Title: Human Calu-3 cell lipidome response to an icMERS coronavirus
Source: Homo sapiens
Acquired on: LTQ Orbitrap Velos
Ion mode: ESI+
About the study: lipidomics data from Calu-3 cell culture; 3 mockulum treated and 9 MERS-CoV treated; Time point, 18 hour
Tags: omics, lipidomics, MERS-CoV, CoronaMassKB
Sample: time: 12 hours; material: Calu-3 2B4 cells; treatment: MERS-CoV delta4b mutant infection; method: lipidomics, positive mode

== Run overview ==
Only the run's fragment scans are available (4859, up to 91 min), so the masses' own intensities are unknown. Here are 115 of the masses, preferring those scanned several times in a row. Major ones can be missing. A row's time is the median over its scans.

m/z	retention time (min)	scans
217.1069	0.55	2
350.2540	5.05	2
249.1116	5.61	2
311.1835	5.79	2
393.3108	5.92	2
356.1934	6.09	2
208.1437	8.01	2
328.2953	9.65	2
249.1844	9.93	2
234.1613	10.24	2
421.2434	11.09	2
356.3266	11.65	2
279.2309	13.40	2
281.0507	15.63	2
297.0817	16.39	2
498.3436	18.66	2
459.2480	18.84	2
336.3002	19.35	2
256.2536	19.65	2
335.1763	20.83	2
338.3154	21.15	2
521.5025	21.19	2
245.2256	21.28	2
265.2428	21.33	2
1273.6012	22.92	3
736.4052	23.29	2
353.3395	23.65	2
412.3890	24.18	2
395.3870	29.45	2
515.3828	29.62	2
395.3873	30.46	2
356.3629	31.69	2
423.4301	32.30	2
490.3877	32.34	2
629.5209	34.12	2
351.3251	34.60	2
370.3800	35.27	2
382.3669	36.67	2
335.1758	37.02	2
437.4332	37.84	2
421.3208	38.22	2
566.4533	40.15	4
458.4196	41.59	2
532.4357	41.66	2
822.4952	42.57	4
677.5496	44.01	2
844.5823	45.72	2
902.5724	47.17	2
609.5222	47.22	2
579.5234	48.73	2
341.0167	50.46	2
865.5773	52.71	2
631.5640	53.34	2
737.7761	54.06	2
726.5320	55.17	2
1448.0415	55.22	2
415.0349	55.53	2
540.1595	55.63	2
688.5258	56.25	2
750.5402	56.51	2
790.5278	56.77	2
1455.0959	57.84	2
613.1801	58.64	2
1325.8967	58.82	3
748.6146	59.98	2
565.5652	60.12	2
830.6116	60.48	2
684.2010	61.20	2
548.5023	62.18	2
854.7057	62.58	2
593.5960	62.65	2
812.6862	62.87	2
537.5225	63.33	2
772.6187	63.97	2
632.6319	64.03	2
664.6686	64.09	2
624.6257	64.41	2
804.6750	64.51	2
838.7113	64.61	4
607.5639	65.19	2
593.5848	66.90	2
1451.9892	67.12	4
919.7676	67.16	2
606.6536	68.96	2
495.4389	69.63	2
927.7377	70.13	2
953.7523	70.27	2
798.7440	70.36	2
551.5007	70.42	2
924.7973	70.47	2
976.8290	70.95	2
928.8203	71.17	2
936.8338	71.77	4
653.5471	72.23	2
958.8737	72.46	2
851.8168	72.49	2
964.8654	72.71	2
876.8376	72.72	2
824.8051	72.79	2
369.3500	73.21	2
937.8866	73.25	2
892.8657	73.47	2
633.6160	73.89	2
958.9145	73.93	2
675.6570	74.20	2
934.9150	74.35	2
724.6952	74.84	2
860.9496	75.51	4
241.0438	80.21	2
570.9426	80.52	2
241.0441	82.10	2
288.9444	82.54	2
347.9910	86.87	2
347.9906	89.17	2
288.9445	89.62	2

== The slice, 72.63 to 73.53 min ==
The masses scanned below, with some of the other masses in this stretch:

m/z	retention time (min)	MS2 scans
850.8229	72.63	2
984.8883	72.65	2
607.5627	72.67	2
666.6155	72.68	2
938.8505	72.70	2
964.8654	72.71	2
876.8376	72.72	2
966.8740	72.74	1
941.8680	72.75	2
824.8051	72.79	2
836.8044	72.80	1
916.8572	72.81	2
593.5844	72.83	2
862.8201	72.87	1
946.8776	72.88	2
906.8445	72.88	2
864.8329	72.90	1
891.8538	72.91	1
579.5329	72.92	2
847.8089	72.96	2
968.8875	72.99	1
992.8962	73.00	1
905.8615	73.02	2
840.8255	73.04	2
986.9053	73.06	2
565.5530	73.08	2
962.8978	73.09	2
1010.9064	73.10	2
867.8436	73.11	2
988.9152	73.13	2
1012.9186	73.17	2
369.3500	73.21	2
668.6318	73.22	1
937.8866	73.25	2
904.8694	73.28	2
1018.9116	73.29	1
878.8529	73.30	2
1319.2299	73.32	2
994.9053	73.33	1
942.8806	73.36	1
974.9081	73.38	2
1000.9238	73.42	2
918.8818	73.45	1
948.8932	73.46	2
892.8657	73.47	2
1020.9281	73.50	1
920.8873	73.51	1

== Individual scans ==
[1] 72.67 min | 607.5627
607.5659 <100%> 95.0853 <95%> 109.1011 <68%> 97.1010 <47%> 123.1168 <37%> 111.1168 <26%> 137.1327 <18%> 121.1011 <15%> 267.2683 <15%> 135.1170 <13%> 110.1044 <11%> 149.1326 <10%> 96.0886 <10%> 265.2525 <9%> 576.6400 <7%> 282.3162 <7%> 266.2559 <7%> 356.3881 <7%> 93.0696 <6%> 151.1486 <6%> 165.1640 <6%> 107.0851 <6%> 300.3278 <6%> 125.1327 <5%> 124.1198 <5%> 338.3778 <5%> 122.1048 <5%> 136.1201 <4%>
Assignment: Tentative composition C39H75O4+. This scan alone may not settle the call. Estimated probability 0.79.
Peak assignments:
m/z 93.0696 C7H9+
m/z 95.0853 C7H11+
m/z 97.1010 C7H13+
m/z 107.0851 C8H11+
m/z 109.1011 C8H13+
m/z 111.1168 C8H15+
m/z 121.1011 C9H13+
m/z 123.1168 C9H15+
m/z 125.1327 C9H17+
m/z 135.1170 C10H15+
m/z 137.1327 C10H17+
m/z 149.1326 C11H17+
m/z 151.1486 C11H19+
m/z 165.1640 C12H21+
m/z 265.2525 C18H33O+
m/z 267.2683 C18H35O+
m/z 607.5659 precursor

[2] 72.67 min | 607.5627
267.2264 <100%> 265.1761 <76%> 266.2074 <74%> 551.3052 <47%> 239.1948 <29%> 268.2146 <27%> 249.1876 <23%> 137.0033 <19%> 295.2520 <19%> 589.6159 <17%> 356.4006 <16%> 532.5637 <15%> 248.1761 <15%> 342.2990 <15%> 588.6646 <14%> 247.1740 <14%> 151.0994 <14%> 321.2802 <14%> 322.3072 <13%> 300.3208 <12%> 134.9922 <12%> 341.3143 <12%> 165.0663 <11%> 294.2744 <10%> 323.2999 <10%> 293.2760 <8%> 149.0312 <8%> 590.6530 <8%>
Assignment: Tentative composition C39H75O4+. This scan alone may not settle the call.

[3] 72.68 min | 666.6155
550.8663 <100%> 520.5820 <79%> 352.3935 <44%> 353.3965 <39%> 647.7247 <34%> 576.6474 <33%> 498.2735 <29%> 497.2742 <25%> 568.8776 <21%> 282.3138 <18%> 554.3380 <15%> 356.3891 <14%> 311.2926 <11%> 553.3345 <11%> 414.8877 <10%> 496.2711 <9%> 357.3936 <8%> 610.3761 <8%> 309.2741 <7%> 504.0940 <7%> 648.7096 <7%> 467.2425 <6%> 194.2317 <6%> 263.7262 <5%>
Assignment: Ion formula C45H80NO2+; adduct and structure open. This scan alone may not settle the call.

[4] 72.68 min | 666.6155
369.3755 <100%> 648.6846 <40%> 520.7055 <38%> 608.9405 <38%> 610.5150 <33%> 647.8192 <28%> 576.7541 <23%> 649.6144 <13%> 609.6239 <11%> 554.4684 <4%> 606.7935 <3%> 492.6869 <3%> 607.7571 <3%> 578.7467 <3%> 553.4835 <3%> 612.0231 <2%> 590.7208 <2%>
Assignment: Reads as inorganic or metal-containing ion. Estimated probability 0.65.

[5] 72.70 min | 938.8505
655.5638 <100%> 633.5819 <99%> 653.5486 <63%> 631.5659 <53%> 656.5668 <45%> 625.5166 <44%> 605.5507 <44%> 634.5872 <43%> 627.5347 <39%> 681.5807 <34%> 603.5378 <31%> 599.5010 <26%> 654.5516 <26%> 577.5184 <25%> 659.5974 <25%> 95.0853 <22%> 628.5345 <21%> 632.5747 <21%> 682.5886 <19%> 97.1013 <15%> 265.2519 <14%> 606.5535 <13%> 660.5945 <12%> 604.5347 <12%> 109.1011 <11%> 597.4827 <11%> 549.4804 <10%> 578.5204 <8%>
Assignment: Small ions: 109.1011 C8H13+, 97.1013 C7H13+, 95.0853 C7H11+. No formula scored well. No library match.

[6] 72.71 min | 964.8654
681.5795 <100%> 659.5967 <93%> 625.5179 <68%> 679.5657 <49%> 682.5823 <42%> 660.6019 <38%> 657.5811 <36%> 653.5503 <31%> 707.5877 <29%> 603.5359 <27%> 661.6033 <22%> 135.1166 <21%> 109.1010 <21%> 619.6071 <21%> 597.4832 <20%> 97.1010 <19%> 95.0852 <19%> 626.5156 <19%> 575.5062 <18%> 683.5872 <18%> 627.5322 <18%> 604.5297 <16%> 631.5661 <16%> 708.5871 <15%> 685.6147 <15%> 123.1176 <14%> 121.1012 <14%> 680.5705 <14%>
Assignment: Tentative composition C63H114NO5+. This scan alone may not settle the call. Estimated probability 0.73.
Peak assignments:
m/z 95.0852 C7H11+
m/z 97.1010 C7H13+
m/z 109.1010 C8H13+
m/z 121.1012 C9H13+
m/z 123.1176 C9H15+
m/z 135.1166 C10H15+
m/z 603.5359 C39H71O4+
m/z 604.5297 C38H70NO4+
m/z 619.6071 C44H77N+•
m/z 625.5179 C41H69O4+
m/z 626.5156 C40H68NO4+
m/z 627.5322 C41H71O4+
m/z 631.5661 C41H75O4+
m/z 653.5503 C43H73O4+
m/z 657.5811 C43H77O4+
m/z 659.5967 C43H79O4+
m/z 679.5657 C45H75O4+
m/z 681.5795 C45H77O4+
m/z 685.6147 C45H81O4+
m/z 707.5877 C46H77NO4+•

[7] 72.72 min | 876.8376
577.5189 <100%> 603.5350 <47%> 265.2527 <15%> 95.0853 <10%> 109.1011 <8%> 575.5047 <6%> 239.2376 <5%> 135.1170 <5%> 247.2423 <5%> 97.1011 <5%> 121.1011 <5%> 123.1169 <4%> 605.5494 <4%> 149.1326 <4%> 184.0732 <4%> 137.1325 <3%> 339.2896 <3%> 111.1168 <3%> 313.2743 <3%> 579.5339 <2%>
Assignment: Best formula C56H106O5 as [M+NH4]+; not identified further.
Peak assignments:
m/z 95.0853 C7H11+
m/z 97.1011 C7H13+
m/z 109.1011 C8H13+
m/z 121.1011 C9H13+
m/z 123.1169 C9H15+
m/z 135.1170 C10H15+
m/z 239.2376 C16H31O+
m/z 247.2423 C18H31+
m/z 265.2527 C18H33O+
m/z 577.5189 C37H69O4+
m/z 605.5494 C39H73O4+

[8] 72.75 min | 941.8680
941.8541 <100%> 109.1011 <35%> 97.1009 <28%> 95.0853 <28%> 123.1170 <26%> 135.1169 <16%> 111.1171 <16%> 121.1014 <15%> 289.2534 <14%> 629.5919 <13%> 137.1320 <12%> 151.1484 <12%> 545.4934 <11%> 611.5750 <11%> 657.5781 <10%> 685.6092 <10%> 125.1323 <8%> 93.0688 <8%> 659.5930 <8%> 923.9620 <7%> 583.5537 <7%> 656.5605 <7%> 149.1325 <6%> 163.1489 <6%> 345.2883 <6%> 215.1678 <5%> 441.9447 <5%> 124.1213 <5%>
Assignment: Small ions: 163.1489 C12H19+, 151.1484 C11H19+, 149.1325 C11H17+, 137.1320 C10H17+, 135.1169 C10H15+, 125.1323 C9H17+, 123.1170 C9H15+, 121.1014 C9H13+, 111.1171 C8H15+, 109.1011 C8H13+, 97.1009 C7H13+, 95.0853 C7H11+. No formula scored well. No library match.

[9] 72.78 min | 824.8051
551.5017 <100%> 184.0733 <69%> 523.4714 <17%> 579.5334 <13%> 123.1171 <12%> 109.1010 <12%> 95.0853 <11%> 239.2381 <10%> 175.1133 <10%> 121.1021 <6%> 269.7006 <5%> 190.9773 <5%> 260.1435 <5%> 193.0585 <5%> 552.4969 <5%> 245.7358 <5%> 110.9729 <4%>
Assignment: Small ions: 123.1171 C9H15+, 109.1010 C8H13+, 95.0853 C7H11+. No formula scored well. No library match.

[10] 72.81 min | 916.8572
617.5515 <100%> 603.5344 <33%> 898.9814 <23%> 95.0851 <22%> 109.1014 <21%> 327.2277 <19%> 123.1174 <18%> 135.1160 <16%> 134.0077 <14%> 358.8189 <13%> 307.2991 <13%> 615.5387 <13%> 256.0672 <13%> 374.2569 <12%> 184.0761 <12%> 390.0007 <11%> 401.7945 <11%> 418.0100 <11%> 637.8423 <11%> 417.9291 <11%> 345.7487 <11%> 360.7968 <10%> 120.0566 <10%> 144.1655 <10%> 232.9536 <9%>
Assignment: Tentative composition C59H112NO5+.

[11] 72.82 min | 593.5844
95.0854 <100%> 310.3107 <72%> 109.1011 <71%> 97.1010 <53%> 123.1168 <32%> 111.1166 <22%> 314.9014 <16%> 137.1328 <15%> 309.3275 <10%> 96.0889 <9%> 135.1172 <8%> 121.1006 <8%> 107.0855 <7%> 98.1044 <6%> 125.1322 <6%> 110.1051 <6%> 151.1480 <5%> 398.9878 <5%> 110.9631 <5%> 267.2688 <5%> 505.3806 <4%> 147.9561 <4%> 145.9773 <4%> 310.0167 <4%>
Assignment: Small ions: 151.1480 C11H19+, 137.1328 C10H17+, 135.1172 C10H15+, 125.1322 C9H17+, 123.1168 C9H15+, 121.1006 C9H13+, 111.1166 C8H15+, 109.1011 C8H13+, 107.0855 C8H11+, 97.1010 C7H13+, 95.0854 C7H11+. No formula scored well. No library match.

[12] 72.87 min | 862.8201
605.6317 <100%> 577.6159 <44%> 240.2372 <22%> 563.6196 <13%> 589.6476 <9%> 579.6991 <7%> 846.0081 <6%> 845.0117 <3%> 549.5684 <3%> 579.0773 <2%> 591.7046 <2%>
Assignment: Tentative composition C55H108NO5+. This scan alone may not settle the call.

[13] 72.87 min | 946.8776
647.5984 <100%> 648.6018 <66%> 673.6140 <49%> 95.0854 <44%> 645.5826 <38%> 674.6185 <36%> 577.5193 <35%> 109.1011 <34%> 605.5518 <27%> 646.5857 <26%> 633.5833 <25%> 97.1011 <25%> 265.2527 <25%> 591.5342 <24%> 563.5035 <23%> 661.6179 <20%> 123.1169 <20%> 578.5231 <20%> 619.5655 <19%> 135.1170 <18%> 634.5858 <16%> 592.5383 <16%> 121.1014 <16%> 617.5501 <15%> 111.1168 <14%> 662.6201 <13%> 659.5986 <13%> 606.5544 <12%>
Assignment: triacylglycerol; TG 57:2; C60H112O6; [M+NH4]+.
Peak assignments:
m/z 95.0854 C7H11+
m/z 97.1011 C7H13+
m/z 109.1011 C8H13+
m/z 111.1168 C8H15+
m/z 121.1014 C9H13+
m/z 123.1169 C9H15+
m/z 135.1170 C10H15+
m/z 265.2527 C18H33O+
m/z 563.5035 C36H67O4+
m/z 577.5193 C37H69O4+
m/z 591.5342 C38H71O4+
m/z 605.5518 C39H73O4+
m/z 617.5501 C40H73O4+
m/z 619.5655 C40H75O4+
m/z 633.5833 C41H77O4+
m/z 645.5826 C42H77O4+
m/z 647.5984 C42H79O4+
m/z 659.5986 C43H79O4+
m/z 673.6140 C44H81O4+
m/z 674.6185 C44H82O4+•

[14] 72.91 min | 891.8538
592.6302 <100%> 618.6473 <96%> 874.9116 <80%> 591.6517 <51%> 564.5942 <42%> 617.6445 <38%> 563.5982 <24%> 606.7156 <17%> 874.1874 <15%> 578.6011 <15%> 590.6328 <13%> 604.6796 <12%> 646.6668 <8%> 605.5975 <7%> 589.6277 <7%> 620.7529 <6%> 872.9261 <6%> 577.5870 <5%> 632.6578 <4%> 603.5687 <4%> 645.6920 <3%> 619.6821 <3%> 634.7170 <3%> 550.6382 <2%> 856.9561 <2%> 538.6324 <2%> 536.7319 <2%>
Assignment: Tentative composition C57H112NO5+. What was isolated is the M+1 isotope of that ion.

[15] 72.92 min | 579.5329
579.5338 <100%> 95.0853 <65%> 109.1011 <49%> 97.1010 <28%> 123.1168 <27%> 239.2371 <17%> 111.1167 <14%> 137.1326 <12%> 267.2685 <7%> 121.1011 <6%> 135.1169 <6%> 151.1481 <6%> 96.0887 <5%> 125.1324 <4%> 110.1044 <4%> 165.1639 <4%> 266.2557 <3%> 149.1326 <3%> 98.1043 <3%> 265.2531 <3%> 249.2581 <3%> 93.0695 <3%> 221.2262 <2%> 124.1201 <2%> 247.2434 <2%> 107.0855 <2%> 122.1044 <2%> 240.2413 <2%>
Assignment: Tentative composition C37H71O4+.
Peak assignments:
m/z 93.0695 C7H9+
m/z 95.0853 C7H11+
m/z 97.1010 C7H13+
m/z 109.1011 C8H13+
m/z 111.1167 C8H15+
m/z 121.1011 C9H13+
m/z 123.1168 C9H15+
m/z 125.1324 C9H17+
m/z 135.1169 C10H15+
m/z 137.1326 C10H17+
m/z 149.1326 C11H17+
m/z 151.1481 C11H19+
m/z 165.1639 C12H21+
m/z 239.2371 C16H31O+
m/z 249.2581 C18H33+
m/z 265.2531 C18H33O+
m/z 267.2685 C18H35O+
m/z 579.5338 precursor

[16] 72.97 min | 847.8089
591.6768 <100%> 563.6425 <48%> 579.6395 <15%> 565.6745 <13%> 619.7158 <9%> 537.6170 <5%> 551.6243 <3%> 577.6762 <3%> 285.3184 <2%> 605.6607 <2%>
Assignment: Tentative composition C55H107O5+. This scan alone may not settle the call.

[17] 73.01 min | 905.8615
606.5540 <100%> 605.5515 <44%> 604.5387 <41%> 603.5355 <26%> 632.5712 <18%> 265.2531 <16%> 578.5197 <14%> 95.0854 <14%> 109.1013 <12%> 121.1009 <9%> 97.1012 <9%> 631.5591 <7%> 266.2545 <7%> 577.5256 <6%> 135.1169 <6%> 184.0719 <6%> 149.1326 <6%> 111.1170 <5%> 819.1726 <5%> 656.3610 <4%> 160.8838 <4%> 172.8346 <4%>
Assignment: Tentative composition C57H113N2O5+. This scan alone may not settle the call.

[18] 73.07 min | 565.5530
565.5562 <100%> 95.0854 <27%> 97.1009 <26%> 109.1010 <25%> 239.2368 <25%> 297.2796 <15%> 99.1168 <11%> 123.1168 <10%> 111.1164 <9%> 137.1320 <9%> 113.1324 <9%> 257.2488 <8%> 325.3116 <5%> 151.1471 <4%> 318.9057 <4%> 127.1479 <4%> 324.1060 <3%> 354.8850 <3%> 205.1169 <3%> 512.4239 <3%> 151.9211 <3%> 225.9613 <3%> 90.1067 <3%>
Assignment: Tentative formulas, best first: C37H73O3+ 0.85. If right, neutral C37H72O3, [M+H]+. Under C37H73O3+: fragment formulas: 325.3116 C21H41O2+, 297.2796 C19H37O2+, 257.2488 C16H33O2+, 239.2368 C16H31O+, 137.1320 C10H17+, 127.1479 C9H19+, 123.1168 C9H15+, 113.1324 C8H17+, 111.1164 C8H15+, 109.1010 C8H13+, 99.1168 C7H15+, 97.1009 C7H13+, 95.0854 C7H11+. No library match.

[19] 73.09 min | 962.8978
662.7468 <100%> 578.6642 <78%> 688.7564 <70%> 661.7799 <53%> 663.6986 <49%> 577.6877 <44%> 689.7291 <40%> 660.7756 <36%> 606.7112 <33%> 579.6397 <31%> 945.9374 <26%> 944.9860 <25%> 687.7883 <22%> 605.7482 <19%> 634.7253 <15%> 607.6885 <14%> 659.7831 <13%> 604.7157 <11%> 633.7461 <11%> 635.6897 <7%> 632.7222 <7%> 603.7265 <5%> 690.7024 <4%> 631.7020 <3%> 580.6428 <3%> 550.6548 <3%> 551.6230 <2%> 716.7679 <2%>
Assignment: Tentative composition C61H118NO6+. What was isolated is the M+2 isotope of that ion.

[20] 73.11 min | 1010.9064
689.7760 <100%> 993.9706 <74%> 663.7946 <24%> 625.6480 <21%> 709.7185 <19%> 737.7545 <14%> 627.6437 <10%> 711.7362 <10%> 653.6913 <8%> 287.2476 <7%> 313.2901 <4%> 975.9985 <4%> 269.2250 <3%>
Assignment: Tentative composition C65H120NO6+. Estimated probability 0.75.
Peak assignments:
m/z 313.2901 C23H37+
m/z 625.6480 C41H85O3+
m/z 627.6437 C44H83O+
m/z 711.7362 C50H95O+
m/z 737.7545 C52H97O+

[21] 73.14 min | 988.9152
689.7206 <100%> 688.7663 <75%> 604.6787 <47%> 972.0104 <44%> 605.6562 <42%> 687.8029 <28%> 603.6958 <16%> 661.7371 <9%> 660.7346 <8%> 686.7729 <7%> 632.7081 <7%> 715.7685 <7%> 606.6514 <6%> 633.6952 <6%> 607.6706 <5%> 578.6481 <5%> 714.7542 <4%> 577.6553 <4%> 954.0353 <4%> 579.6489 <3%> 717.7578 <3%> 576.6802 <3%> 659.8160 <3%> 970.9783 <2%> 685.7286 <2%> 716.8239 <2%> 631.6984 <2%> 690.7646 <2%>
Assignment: Tentative composition C63H120NO6+. What was isolated is the M+2 isotope of that ion.

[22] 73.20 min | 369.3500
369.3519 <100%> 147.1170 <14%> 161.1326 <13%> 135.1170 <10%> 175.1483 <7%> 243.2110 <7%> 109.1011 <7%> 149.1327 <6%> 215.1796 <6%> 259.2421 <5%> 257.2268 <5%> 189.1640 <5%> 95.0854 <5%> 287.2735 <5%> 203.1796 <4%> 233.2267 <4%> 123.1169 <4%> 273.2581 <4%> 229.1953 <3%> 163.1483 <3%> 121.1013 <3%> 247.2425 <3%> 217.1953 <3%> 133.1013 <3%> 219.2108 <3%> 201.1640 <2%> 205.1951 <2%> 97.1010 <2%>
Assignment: Ion formula C27H45+; adduct and structure open. Estimated probability 1.00. Likely class: Steroids and steroid derivatives.
Peak assignments:
m/z 95.0854 C7H11+
m/z 97.1010 C7H13+
m/z 109.1011 C8H13+
m/z 121.1013 C9H13+
m/z 123.1169 C9H15+
m/z 133.1013 C10H13+
m/z 135.1170 C10H15+
m/z 147.1170 C11H15+
m/z 149.1327 C11H17+
m/z 161.1326 C12H17+
m/z 163.1483 C12H19+
m/z 175.1483 C13H19+
m/z 189.1640 C14H21+
m/z 201.1640 C15H21+
m/z 203.1796 C15H23+
m/z 205.1951 C15H25+
m/z 215.1796 C16H23+
m/z 217.1953 C16H25+
m/z 219.2108 C16H27+
m/z 229.1953 C17H25+
m/z 233.2267 C17H29+
m/z 243.2110 C18H27+
m/z 247.2425 C18H31+
m/z 257.2268 C19H29+
m/z 259.2421 C19H31+
m/z 273.2581 C20H33+ (loss of C7H12)
m/z 287.2735 C21H35+ (loss of C6H10)
m/z 369.3519 precursor

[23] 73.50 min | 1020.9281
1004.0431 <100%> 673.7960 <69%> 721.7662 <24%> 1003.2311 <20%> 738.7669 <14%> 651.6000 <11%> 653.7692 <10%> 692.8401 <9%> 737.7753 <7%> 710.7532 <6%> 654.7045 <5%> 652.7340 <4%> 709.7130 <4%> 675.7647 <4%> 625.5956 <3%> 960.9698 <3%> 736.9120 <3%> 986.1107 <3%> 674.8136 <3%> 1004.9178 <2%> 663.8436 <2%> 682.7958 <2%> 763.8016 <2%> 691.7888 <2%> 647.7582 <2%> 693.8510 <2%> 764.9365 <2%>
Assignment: Tentative composition C67H122NO5+. This scan alone may not settle the call.

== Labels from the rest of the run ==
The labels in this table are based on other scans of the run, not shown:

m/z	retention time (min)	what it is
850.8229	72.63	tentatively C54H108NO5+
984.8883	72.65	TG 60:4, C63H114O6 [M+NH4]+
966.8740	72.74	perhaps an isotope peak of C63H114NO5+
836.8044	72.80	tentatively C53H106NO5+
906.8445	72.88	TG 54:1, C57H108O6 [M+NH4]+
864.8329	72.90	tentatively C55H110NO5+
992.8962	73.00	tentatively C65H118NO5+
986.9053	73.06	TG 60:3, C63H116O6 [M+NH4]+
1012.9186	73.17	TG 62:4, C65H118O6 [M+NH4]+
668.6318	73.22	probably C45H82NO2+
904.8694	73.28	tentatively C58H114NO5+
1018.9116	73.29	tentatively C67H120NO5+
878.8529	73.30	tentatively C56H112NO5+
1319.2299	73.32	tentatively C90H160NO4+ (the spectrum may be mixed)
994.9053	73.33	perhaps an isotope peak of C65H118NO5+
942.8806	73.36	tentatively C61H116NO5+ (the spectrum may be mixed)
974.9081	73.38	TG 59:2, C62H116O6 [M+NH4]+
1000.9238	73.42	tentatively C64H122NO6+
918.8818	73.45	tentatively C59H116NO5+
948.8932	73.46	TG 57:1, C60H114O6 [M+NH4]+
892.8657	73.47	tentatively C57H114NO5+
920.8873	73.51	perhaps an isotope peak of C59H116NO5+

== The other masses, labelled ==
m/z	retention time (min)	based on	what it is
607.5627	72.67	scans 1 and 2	tentatively C39H75O4+
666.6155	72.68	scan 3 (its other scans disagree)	probably C45H80NO2+
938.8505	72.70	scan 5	unknown
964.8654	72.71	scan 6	tentatively C63H114NO5+
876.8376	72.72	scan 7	probably C56H106O5 [M+NH4]+
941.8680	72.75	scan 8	unknown
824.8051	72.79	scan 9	unknown
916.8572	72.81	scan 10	perhaps an isotope peak of C59H112NO5+
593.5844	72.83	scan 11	unknown
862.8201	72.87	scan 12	tentatively C55H108NO5+
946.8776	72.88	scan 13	TG 57:2, C60H112O6 [M+NH4]+
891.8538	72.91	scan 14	perhaps an isotope peak of C57H112NO5+
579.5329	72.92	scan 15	tentatively C37H71O4+
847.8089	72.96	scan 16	tentatively C55H107O5+
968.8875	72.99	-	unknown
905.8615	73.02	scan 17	tentatively C57H113N2O5+
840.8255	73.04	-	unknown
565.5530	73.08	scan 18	unknown
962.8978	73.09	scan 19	perhaps an isotope peak of C61H118NO6+
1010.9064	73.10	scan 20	tentatively C65H120NO6+
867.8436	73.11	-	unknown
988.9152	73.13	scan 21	perhaps an isotope peak of C63H120NO6+
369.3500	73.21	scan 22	C27H45+
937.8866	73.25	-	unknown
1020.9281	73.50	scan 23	tentatively C67H122NO5+